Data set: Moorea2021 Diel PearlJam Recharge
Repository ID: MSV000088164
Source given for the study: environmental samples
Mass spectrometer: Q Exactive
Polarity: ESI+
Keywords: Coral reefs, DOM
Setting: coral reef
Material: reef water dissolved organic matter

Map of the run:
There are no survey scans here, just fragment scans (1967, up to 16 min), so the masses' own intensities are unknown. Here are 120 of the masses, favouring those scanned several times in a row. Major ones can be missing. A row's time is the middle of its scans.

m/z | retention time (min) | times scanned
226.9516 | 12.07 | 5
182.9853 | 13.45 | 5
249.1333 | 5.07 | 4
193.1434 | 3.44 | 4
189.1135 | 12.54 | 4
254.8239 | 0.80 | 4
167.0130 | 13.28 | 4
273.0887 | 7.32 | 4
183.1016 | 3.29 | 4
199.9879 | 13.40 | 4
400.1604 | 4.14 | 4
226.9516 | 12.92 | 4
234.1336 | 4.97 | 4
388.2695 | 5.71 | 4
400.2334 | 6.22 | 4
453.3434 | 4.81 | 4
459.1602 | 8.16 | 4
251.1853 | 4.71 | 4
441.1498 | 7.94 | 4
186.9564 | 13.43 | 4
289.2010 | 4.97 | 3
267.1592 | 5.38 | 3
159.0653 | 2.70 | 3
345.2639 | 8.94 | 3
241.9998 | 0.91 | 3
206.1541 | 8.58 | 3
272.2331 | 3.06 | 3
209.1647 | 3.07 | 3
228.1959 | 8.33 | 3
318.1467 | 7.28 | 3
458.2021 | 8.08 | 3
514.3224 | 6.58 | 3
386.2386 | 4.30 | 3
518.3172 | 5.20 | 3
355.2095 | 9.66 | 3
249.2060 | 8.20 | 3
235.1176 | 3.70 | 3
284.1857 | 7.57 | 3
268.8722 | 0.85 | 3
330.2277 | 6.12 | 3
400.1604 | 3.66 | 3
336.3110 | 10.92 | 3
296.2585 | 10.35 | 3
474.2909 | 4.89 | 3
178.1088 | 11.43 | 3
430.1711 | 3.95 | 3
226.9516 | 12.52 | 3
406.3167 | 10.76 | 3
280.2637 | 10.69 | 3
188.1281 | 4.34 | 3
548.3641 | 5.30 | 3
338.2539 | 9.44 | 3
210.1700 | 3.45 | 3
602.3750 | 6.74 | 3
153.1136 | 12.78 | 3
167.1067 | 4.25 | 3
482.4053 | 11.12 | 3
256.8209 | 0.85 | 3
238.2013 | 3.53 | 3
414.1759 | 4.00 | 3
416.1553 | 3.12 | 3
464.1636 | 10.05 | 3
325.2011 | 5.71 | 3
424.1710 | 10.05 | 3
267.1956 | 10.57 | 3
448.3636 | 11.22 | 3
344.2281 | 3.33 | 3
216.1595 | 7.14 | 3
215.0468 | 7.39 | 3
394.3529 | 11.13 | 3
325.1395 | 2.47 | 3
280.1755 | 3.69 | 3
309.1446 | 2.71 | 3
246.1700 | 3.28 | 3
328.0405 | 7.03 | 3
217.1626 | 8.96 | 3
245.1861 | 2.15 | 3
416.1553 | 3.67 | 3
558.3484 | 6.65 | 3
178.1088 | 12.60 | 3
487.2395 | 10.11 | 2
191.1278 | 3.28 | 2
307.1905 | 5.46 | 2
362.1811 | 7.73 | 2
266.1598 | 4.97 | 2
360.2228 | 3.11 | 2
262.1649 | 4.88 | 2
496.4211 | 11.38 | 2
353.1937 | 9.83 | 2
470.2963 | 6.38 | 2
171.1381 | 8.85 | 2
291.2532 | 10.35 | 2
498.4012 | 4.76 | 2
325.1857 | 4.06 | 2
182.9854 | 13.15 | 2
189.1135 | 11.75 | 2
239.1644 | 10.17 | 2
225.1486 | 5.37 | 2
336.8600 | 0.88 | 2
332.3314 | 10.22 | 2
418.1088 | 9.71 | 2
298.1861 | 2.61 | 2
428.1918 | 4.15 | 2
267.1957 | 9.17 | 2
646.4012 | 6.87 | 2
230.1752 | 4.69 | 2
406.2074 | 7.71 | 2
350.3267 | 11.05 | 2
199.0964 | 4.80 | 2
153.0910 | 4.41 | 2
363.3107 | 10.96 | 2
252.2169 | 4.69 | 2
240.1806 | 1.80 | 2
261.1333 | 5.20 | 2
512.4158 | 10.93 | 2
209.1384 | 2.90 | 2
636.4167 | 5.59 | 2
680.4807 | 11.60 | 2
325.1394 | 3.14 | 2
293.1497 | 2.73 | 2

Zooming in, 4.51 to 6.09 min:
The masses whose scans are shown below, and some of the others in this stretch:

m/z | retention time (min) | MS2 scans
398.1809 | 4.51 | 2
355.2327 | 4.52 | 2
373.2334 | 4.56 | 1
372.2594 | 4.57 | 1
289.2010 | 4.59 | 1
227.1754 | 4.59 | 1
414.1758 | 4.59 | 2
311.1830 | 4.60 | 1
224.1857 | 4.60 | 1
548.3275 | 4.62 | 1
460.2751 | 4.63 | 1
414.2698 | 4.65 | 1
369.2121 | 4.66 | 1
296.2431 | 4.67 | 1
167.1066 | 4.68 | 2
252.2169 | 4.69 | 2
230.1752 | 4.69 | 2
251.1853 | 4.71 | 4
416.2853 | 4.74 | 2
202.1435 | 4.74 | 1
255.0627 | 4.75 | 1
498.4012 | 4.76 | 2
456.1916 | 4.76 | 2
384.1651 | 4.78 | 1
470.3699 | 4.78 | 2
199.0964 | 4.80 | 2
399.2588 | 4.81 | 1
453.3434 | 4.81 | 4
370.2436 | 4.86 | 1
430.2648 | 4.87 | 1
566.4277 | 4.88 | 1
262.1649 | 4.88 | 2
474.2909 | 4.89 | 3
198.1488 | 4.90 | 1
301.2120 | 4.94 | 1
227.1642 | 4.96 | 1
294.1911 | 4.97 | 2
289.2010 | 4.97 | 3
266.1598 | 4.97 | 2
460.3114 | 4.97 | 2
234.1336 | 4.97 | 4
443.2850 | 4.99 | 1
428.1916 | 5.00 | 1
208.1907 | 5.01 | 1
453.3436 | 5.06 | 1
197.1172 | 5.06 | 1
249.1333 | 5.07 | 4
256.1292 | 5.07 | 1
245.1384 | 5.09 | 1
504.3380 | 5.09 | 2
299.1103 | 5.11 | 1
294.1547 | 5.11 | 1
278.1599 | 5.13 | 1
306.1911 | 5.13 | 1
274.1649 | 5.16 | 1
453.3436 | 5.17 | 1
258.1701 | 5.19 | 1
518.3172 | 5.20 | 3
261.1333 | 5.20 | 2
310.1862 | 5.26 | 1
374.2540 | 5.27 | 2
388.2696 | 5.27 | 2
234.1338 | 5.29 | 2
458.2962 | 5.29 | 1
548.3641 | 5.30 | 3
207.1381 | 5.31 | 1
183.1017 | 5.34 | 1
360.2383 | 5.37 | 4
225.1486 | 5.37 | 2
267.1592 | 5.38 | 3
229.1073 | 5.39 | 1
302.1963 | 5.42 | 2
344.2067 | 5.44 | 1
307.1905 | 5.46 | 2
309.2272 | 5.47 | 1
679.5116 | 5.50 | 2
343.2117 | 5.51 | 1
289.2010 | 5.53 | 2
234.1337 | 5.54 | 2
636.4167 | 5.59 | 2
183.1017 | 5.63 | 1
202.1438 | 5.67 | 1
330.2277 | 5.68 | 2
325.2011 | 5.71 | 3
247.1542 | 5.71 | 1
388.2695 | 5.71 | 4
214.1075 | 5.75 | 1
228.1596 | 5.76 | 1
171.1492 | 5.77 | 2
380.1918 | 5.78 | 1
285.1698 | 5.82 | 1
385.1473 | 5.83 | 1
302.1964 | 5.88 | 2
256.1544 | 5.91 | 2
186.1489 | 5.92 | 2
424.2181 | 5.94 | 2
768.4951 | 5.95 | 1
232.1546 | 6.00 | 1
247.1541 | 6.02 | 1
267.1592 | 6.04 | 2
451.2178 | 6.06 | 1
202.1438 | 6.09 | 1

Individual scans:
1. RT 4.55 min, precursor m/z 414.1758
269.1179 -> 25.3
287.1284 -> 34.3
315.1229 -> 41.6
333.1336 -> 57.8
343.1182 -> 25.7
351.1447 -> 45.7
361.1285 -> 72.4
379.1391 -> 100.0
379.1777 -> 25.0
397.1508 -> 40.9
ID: Composition C19H28NO9+; not identified further.

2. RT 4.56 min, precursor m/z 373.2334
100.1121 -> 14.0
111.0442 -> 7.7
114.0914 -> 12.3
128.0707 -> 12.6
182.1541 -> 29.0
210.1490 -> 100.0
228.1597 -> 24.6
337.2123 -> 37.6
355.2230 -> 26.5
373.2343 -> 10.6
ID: Neutral losses: H2O to 355.2230, 2 H2O to 337.2123. [M+H]+ of C18H32N2O6, probably O=C(O)CCCCC(=O)NCCCCCCNC(=O)CCCCC(=O)O.
Possible structures for C18H32N2O6 [M+H]+ (probability): O=C(O)CCCCC(=O)NCCCCCCNC(=O)CCCCC(=O)O, p=0.74; none of these, p=0.26

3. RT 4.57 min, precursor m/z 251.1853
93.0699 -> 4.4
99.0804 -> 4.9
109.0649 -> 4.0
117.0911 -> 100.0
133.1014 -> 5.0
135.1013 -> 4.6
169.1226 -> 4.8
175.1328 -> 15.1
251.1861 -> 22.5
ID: Ion C12H27O5+, likely [M+H]+ of C12H26O5; structure open. Class: Organooxygen compounds.

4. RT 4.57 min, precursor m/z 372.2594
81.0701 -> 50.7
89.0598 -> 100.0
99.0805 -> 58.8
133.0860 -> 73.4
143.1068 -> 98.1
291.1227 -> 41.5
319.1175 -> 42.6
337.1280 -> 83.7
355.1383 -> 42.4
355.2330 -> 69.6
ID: Ion C16H38NO8+, likely [M+NH4]+ of C16H34O8; structure open.

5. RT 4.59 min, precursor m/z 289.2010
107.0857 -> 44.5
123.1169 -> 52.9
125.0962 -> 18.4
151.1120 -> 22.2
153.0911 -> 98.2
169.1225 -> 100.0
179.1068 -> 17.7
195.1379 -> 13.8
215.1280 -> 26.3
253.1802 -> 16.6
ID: Ion C15H29O5+, likely [M+H]+ of C15H28O5; structure open.

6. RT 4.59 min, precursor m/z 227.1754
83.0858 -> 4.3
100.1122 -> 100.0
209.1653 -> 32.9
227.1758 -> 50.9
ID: Composition C12H23N2O2+; not identified further.

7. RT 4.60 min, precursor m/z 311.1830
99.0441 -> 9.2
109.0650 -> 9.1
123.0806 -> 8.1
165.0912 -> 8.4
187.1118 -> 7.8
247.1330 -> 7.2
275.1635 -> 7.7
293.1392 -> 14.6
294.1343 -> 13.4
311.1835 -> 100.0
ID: Comes out with scan 5, and the two masses fit one molecule, C15H28O5, as [M+H]+ there and [M+Na]+ here. So this ion is probably C15H28NaO5+.

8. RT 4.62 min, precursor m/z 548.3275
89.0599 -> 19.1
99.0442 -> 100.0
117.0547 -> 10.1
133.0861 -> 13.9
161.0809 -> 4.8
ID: Ion C23H50NO13+, likely [M+NH4]+ of C23H46O13; structure open.
Possible structures for C23H46O13 [M+NH4]+ (probability): O=C(O)CCOCCOCCOCCOCCOCCOCCOCCOCCOCCOCCO, p=0.13; O=C(CCOCCOCCOCCOCCOCCOCCOCCOCCOCCO)OCCO (in silico), p=0.08; none of these, p=0.79

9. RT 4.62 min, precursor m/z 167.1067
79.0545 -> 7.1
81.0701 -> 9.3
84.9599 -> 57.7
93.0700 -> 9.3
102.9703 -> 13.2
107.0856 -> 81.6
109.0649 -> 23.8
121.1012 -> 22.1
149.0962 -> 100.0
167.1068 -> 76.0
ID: Composition C10H15O2+; not identified further.

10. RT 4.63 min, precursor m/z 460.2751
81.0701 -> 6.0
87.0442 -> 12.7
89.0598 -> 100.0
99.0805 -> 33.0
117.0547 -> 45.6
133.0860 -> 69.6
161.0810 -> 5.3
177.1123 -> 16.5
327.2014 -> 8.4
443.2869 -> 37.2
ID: Tentatively COC(=O)COCCOCCOCCOCCOCCOCCOCCOCCO (C19H38O11, [M+NH4]+). This scan alone may not settle the call.
Possible structures for C19H38O11 [M+NH4]+ (probability): COC(=O)COCCOCCOCCOCCOCCOCCOCCOCCO, p=0.66; O=C(O)CCOCCOCCOCCOCCOCCOCCOCCOCCO, p=0.04; none of these, p=0.30

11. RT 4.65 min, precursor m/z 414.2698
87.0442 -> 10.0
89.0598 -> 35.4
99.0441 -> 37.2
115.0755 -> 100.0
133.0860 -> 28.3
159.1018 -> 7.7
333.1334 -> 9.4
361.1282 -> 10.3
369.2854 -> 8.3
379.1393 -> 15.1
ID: Ion C18H40NO9+, likely [M+NH4]+ of C18H36O9; structure open.
Possible structures for C18H36O9 [M+NH4]+ (probability): C=COCCOCCOCCOCCOCCOCCOCCOCCO, p=0.27; none of these, p=0.73

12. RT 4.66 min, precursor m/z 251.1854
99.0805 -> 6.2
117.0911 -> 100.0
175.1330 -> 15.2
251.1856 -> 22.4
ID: Composition C12H27O5+; not identified further.

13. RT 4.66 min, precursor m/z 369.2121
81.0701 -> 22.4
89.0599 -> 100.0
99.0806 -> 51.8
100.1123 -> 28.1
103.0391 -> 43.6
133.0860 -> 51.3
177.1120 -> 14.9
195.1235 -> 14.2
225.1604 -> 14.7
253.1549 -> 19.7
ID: Ion C16H33O9+, likely [M+H]+ of C16H32O9; structure open.

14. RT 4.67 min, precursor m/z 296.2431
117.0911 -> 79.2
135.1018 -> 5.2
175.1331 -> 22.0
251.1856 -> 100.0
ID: Neutral losses: C2H7N to 251.1856. Tentatively CCOCC(C)OCC(C)OCC(C)OCC(C)O (C14H30O5, [M+NH4]+).
Possible structures for C14H30O5 [M+NH4]+ (probability): CCOCC(C)OCC(C)OCC(C)OCC(C)O, p=0.62; 2-[2-[2-(2-ethoxypropoxy)propoxy]propoxy]propan-1-ol, CCOC(C)COC(C)COC(C)COC(C)CO, p=0.06; none of these, p=0.32

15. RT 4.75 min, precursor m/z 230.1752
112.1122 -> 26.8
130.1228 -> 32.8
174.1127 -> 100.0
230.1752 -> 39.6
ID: Neutral losses: C4H8 to 174.1127. [M+H]+ of C12H23NO3, probably Icaridin, CCC(C)OC(=O)N1CCCCC1CCO. Class: Piperidines.
Possible structures for C12H23NO3 [M+H]+ (probability): Icaridin, CCC(C)OC(=O)N1CCCCC1CCO, p=0.81; none of these, p=0.19

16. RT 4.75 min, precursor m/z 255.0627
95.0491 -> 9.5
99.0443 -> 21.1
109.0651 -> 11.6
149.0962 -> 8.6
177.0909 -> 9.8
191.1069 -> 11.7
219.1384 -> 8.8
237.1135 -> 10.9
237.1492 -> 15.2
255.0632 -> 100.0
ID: Fragments with one fitting formula: 109.0651 C7H9O+, 99.0443 C5H7O2+, 95.0491 C6H7O+.

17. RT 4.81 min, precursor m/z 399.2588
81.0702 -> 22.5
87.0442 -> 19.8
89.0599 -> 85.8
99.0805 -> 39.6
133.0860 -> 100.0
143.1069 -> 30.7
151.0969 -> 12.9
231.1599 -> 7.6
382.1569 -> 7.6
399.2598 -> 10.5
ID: Ion C18H39O9+, likely [M+H]+ of C18H38O9; structure open. Class: Organooxygen compounds.
Possible structures for C18H38O9 [M+H]+ (probability): CCC(CO)(COCCOCCOCCO)COCCOCCOCCO (in silico), p=0.08; CCC(COCCOCCO)(COCCOCCO)COCCOCCO, p=0.05; none of these, p=0.87

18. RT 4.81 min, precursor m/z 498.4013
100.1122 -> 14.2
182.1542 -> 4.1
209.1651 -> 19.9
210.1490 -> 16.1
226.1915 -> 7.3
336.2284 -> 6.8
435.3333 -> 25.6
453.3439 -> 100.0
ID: Neutral losses: C2H7N to 453.3439. Ion formula probably C25H56NO8+. This spectrum alone may not be enough to confirm it.
Possible structures for C25H52O8 [M+NH4]+ (probability): CCCCCCCCCCCOCCOCCOCCOCCOCCOCCOCCO, p=0.35; none of these, p=0.65

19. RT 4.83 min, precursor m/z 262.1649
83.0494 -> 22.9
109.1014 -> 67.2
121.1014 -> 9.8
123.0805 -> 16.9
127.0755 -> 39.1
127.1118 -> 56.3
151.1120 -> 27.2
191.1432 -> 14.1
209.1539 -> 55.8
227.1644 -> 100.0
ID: Ion C12H24NO5+, likely [M+NH4]+ of C12H20O5; structure open. This scan alone may not settle the call.

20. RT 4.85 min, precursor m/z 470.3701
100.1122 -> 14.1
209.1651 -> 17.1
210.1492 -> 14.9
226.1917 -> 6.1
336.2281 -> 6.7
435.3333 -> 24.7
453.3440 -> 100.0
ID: Neutral losses: NH3 to 453.3440, H2O + NH3 to 435.3333. Tentatively O=C1CCCCC(=O)NCCCCCCNC(=O)CCCCC(=O)NCCCCCCN1 (C24H44N4O4, [M+NH4]+). Class: Lactams.
Possible structures for C24H44N4O4 [M+NH4]+ (probability): O=C1CCCCC(=O)NCCCCCCNC(=O)CCCCC(=O)NCCCCCCN1, p=0.68; none of these, p=0.32

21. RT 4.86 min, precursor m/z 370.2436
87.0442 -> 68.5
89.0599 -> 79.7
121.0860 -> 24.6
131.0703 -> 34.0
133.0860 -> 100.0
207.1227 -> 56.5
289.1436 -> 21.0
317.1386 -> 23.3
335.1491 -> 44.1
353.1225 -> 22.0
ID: Ion C16H36NO8+, likely [M+NH4]+ of C16H32O8; structure open.

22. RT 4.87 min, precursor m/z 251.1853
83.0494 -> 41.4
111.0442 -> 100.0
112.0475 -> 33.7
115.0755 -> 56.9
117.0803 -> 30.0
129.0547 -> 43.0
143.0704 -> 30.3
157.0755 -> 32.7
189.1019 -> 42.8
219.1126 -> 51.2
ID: Ion C12H27O5+, likely [M+H]+ of C12H26O5; structure open. Much of the strong signal is not assigned to this ion.

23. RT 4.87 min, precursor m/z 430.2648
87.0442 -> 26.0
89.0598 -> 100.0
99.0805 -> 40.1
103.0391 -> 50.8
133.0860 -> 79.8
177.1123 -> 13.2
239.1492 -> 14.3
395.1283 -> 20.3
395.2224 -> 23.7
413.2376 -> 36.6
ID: Ion C18H40NO10+, likely [M+NH4]+ of C18H36O10; structure open.

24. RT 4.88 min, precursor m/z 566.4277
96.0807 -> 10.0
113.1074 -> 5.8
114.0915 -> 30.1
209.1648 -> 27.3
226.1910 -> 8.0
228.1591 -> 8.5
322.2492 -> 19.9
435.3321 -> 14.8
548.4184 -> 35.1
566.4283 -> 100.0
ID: Neutral losses: H2O to 548.4184. Tentatively O=C1CCCCCNC(=O)CCCCCNC(=O)CCCCCNC(=O)CCCCCNC(=O)CCCCCN1 (C30H55N5O5, [M+H]+).
Possible structures for C30H55N5O5 [M+H]+ (probability): O=C1CCCCCNC(=O)CCCCCNC(=O)CCCCCNC(=O)CCCCCNC(=O)CCCCCN1, p=0.58; none of these, p=0.42

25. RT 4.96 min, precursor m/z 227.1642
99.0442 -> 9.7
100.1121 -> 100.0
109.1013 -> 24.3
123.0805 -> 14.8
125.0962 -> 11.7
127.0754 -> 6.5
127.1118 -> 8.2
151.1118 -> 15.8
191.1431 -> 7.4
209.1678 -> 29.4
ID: Ion C13H23O3+, likely [M+H]+ of C13H22O3; structure open. Much of the strong signal is not assigned to this ion.

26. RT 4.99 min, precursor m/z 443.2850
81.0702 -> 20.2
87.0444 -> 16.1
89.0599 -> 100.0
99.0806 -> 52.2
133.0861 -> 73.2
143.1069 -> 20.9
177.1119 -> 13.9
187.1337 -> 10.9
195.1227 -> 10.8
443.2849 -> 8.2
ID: Ion C20H43O10+, likely [M+H]+ of C20H42O10; structure open.
Possible structures for C20H42O10 [M+H]+ (probability): CCC(CO)(COCCOCCOCCO)COCCOCCOCCOCCO (in silico), p=0.08; CCC(COCCOCCO)(COCCOCCO)COCCOCCOCCO, p=0.07; CCC(O)COCCOCCOCCOCCOCCOCCOCCOCCO, p=0.04; OCCOCCOCCOCCOCCCCC(O)COCCOCCOCCO (in silico), p=0.03; none of these, p=0.78

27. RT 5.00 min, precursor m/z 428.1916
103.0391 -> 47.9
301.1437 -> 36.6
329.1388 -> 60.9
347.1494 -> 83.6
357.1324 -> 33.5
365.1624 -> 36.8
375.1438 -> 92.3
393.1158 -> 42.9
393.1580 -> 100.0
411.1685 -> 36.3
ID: Ion C20H30NO9+, likely [M+NH4]+ of C20H26O9; structure open.

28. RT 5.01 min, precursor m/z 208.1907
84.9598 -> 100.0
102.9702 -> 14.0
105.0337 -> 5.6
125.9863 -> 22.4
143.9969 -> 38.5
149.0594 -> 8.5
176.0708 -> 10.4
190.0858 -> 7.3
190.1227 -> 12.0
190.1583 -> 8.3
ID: Ion formula probably C10H26NO3+. This spectrum alone may not be enough to confirm it. Much of the strong signal is not assigned to this ion.

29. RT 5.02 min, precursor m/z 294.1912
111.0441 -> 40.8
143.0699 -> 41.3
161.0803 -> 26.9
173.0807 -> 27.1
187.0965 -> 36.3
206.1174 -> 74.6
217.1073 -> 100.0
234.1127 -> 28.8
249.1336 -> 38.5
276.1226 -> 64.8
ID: Neutral losses: C2H7N to 249.1336. Ion formula probably C13H28NO6+.

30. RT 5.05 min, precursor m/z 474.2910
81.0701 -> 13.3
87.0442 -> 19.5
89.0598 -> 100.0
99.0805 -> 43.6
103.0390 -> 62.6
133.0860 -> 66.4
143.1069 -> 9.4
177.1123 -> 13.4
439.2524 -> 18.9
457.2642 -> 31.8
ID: Ion C20H44NO11+, likely [M+NH4]+ of C20H40O11; structure open.

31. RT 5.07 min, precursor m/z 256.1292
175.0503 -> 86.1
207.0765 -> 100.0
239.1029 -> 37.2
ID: Ion C11H18N3O4+, likely [M+NH4]+ of C11H14N2O4; structure open. Class: Benzene and substituted derivatives.
Possible structures for C11H14N2O4 [M+NH4]+ (probability): Obtucarbamate A, COC(=O)Nc1ccc(C)c(NC(=O)OC)c1, p=0.21; Obtucarbamate B, COC(=O)Nc1cccc(NC(=O)OC)c1C, p=0.04; none of these, p=0.75

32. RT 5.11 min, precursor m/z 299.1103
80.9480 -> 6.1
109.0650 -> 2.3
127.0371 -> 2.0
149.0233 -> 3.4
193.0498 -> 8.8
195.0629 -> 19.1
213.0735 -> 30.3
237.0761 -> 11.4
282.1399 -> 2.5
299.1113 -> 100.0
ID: Ion C12H20NaO7+, likely [M+Na]+ of C12H20O7; structure open.
Possible structures for C12H20O7 [M+Na]+ (probability): 3R-[3R-(3R-Hydroxybutyryloxy)-butyryloxy)buteric acid, CC(O)CC(=O)OC(C)CC(=O)OC(C)CC(=O)O, p=0.15; none of these, p=0.85

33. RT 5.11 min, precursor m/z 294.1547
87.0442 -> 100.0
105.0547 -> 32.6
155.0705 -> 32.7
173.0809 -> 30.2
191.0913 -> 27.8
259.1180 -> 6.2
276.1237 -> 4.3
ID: Appears at about the same time as scan 32, and the two masses fit one molecule, C12H20O7, as [M+Na]+ there and [M+NH4]+ here. Tentatively 3R-[3R-(3R-Hydroxybutyryloxy)-butyryloxy)buteric acid, CC(O)CC(=O)OC(C)CC(=O)OC(C)CC(=O)O (C12H20O7, [M+NH4]+).
Possible structures for C12H20O7 [M+NH4]+ (probability): 3R-[3R-(3R-Hydroxybutyryloxy)-butyryloxy)buteric acid, CC(O)CC(=O)OC(C)CC(=O)OC(C)CC(=O)O, p=0.70; none of these, p=0.30

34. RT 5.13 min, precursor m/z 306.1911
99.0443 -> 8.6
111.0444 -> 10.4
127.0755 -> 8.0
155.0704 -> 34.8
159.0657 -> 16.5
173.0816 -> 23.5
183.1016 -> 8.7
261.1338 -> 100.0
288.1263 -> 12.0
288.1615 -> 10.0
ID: Neutral losses: C2H7N to 261.1338. Ion C14H28NO6+, likely [M+NH4]+ of C14H24O6; structure open.

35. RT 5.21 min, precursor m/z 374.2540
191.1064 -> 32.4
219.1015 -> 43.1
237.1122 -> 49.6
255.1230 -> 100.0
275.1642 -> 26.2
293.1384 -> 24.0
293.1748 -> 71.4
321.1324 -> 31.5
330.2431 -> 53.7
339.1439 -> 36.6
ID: Reads as calcium adduct ion (CaC14H39N4O3Na+).

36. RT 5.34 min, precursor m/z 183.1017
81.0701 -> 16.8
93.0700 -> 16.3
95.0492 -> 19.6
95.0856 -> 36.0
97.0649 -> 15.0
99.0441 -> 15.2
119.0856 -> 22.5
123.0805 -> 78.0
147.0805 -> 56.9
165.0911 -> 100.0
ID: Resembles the [M+H-H2O]+ spectrum of 3-hydroxy-4-decenoic acid (CCCCCC=CC(O)CC(=O)O, m/z 169.1223); the precursor differs by +O -H2. That gives C10H15O3+. The link is tentative.

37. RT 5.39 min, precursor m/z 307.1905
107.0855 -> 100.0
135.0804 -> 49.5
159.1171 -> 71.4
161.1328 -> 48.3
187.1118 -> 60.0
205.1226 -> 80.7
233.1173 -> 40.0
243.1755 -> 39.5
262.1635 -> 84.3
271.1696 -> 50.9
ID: Composition C18H27O4+; not identified further.

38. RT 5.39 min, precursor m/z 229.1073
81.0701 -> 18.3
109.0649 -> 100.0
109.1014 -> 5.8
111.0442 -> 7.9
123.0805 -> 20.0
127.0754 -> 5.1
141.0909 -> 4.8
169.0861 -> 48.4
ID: Ion C11H17O5+, likely [M+H]+ of C11H16O5; structure open.

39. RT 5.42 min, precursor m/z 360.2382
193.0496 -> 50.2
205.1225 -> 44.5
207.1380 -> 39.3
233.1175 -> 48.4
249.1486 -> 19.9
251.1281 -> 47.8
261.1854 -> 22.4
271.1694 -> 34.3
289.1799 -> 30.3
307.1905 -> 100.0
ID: Ion C18H34NO6+, likely [M+NH4]+ of C18H30O6; structure open.
Possible structures for C18H30O6 [M+NH4]+ (probability): CC(=CC(=O)O)CC1CCC(CC2OC2C(C)C(C)O)C(O)C1O, p=0.10; none of these, p=0.90

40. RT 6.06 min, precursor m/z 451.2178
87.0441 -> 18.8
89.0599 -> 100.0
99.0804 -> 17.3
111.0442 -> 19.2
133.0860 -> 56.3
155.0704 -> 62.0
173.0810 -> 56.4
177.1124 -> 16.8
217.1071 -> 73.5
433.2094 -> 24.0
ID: Ion C20H35O11+, likely [M+H]+ of C20H34O11; structure open. Class: Carboxylic acids and derivatives.

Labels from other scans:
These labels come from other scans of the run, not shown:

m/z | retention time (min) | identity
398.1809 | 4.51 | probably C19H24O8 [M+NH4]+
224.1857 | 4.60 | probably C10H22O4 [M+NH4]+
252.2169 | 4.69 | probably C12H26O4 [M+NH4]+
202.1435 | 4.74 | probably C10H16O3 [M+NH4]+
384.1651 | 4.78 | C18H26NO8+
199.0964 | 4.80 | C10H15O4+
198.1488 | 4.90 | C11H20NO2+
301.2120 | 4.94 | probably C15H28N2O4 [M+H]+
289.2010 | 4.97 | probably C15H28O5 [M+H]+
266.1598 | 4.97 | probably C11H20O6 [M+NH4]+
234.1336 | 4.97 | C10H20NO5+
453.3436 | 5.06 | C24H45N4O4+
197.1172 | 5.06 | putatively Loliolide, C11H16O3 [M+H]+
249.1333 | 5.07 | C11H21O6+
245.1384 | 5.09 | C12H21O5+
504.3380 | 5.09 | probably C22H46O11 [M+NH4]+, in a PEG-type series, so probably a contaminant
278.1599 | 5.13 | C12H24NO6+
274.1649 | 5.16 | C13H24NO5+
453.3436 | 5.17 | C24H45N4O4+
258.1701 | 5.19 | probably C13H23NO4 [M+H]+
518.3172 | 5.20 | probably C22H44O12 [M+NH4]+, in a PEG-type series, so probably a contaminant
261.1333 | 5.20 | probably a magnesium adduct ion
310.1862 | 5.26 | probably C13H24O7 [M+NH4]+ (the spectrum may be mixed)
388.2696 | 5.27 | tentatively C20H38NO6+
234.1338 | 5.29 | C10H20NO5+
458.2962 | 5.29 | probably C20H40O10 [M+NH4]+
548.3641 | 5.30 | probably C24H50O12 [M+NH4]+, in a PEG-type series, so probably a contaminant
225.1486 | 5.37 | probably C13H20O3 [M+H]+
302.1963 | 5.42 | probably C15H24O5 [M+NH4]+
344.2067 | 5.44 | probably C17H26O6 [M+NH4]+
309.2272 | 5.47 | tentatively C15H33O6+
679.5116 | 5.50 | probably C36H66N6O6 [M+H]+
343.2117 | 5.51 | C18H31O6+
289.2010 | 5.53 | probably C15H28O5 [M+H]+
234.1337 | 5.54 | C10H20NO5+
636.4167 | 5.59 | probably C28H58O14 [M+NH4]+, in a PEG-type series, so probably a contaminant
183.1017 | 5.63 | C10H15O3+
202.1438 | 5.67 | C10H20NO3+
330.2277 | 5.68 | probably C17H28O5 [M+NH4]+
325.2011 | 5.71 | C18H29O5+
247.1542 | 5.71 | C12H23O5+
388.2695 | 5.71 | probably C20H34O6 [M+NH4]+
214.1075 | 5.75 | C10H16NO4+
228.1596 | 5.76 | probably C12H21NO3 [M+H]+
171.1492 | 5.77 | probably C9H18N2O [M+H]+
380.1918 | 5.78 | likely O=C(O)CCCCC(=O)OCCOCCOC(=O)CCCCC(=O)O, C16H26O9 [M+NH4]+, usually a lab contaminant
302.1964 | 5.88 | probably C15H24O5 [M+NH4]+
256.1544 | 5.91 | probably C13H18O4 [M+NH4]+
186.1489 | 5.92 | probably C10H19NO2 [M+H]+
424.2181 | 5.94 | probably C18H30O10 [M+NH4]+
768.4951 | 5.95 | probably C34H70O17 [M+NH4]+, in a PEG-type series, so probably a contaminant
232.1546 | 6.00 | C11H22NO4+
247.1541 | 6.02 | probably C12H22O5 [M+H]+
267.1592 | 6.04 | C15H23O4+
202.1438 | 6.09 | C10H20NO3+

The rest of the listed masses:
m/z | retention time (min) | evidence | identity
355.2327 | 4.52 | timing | probably [M+H]+ of the molecule that gives 372.2594 (C16H34O8), in a PEG-type series, so probably a contaminant
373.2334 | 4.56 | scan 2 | likely O=C(O)CCCCC(=O)NCCCCCCNC(=O)CCCCC(=O)O, C18H32N2O6 [M+H]+, usually a lab contaminant
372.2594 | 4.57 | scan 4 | probably C16H34O8 [M+NH4]+, in a PEG-type series, so probably a contaminant
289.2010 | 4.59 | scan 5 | probably C15H28O5 [M+H]+
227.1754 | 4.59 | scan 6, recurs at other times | C12H23N2O2+ (perhaps background, or a peak's tail)
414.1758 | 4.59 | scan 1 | C19H28NO9+
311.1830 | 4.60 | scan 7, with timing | probably [M+Na]+ of the molecule that gives 289.2010 (C15H28O5)
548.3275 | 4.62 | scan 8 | probably C23H46O13 [M+NH4]+
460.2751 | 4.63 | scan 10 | tentatively COC(=O)COCCOCCOCCOCCOCCOCCOCCOCCO, C19H38O11 [M+NH4]+, usually a lab contaminant
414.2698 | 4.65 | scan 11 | probably C18H36O9 [M+NH4]+
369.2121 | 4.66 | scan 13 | probably C16H32O9 [M+H]+
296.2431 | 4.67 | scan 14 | tentatively CCOCC(C)OCC(C)OCC(C)OCC(C)O, C14H30O5 [M+NH4]+, usually a lab contaminant
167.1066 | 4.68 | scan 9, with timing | probably [M+H-H2O]+ of the molecule that gives 202.1435 (C10H16O3)
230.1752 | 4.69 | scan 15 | likely Icaridin, C12H23NO3 [M+H]+
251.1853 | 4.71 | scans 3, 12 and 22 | probably C12H26O5 [M+H]+
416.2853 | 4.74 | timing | probably [M+NH4]+ of the molecule that gives 399.2588 (C18H38O9), in a PEG-type series, so probably a contaminant
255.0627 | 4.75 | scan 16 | unassigned
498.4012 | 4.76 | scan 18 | tentatively C25H56NO8+
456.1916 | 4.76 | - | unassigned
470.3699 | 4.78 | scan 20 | tentatively O=C1CCCCC(=O)NCCCCCCNC(=O)CCCCC(=O)NCCCCCCN1, C24H44N4O4 [M+NH4]+, usually a lab contaminant
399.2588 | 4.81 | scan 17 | probably C18H38O9 [M+H]+, in a PEG-type series, so probably a contaminant
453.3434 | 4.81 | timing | probably [M+H]+ of the molecule that gives 470.3699 (tentatively O=C1CCCCC(=O)NCCCCCCNC(=O)CCCCC(=O)NCCCCCCN1), usually a lab contaminant
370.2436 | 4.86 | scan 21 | probably C16H32O8 [M+NH4]+
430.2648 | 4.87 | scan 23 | probably C18H36O10 [M+NH4]+, in a PEG-type series, so probably a contaminant
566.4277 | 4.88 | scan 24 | tentatively O=C1CCCCCNC(=O)CCCCCNC(=O)CCCCCNC(=O)CCCCCNC(=O)CCCCCN1, C30H55N5O5 [M+H]+, usually a lab contaminant
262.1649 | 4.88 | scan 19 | probably C12H20O5 [M+NH4]+
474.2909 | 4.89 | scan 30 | probably C20H40O11 [M+NH4]+, in a PEG-type series, so probably a contaminant
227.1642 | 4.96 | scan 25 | probably C13H22O3 [M+H]+ (the spectrum may be mixed)
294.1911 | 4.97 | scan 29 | tentatively C13H28NO6+
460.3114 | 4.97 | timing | probably [M+NH4]+ of the molecule that gives 443.2850 (C20H42O10), in a PEG-type series, so probably a contaminant
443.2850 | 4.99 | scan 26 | probably C20H42O10 [M+H]+, in a PEG-type series, so probably a contaminant
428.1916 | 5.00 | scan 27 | probably C20H26O9 [M+NH4]+
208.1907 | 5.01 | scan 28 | tentatively C10H26NO3+ (the spectrum may be mixed)
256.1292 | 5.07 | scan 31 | probably C11H14N2O4 [M+NH4]+
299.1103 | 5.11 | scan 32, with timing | probably [M+Na]+ of the molecule that gives 294.1547 (C12H20O7)
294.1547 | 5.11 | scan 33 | tentatively 3R-[3R-(3R-Hydroxybutyryloxy)-butyryloxy)buteric acid, C12H20O7 [M+NH4]+
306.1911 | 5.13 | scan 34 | probably C14H24O6 [M+NH4]+
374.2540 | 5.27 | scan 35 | probably a calcium adduct ion
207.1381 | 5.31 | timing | probably [M+H-H2O]+ of the molecule that gives 225.1486 (C13H20O3)
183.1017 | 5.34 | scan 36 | C10H15O3+
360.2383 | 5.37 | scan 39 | probably C18H30O6 [M+NH4]+
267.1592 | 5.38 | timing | probably [M+H-H2O]+ of the molecule that gives 302.1963 (C15H24O5)
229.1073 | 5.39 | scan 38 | probably C11H16O5 [M+H]+
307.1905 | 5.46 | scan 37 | C18H27O4+
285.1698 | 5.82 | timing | probably [M+H]+ of the molecule that gives 302.1964 (C15H24O5)
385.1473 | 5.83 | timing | probably [M+Na]+ of the molecule that gives 380.1918 (likely O=C(O)CCCCC(=O)OCCOCCOC(=O)CCCCC(=O)O), usually a lab contaminant
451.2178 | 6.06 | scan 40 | probably C20H34O11 [M+H]+

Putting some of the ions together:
- At 4.57 min, 2 masses probably come from one molecule, C16H34O8, in a PEG-type series, so probably a contaminant: 372.2594 [M+NH4]+ and 355.2327 [M+H]+.
- At 4.59 min, 2 masses probably come from one molecule, C15H28O5: 289.2010 [M+H]+ and 311.1830 [M+Na]+.
- At 4.74 min, 2 masses probably come from one molecule, C10H16O3: 202.1435 [M+NH4]+ and 167.1066 [M+H-H2O]+.
- At 4.78 min, 2 masses probably come from one molecule, tentatively O=C1CCCCC(=O)NCCCCCCNC(=O)CCCCC(=O)NCCCCCCN1 (C24H44N4O4), usually a lab contaminant: 470.3699 [M+NH4]+ and 453.3434 [M+H]+.
- At 4.81 min, 2 masses probably come from one molecule, C18H38O9, in a PEG-type series, so probably a contaminant: 399.2588 [M+H]+ and 416.2853 [M+NH4]+.
- At 4.99 min, 2 masses probably come from one molecule, C20H42O10, in a PEG-type series, so probably a contaminant: 443.2850 [M+H]+ and 460.3114 [M+NH4]+.
- At 5.11 min, 2 masses probably come from one molecule, tentatively 3R-[3R-(3R-Hydroxybutyryloxy)-butyryloxy)buteric acid (C12H20O7): 294.1547 [M+NH4]+ and 299.1103 [M+Na]+.
- At 5.37 min, 2 masses probably come from one molecule, C13H20O3: 225.1486 [M+H]+ and 207.1381 [M+H-H2O]+.
- At 5.42 min, 2 masses probably come from one molecule, C15H24O5: 302.1963 [M+NH4]+ and 267.1592 [M+H-H2O]+.
- At 5.78 min, 2 masses probably come from one molecule, likely O=C(O)CCCCC(=O)OCCOCCOC(=O)CCCCC(=O)O (C16H26O9), usually a lab contaminant: 380.1918 [M+NH4]+ and 385.1473 [M+Na]+.
- At 5.88 min, 2 masses probably come from one molecule, C15H24O5: 302.1964 [M+NH4]+ and 285.1698 [M+H]+.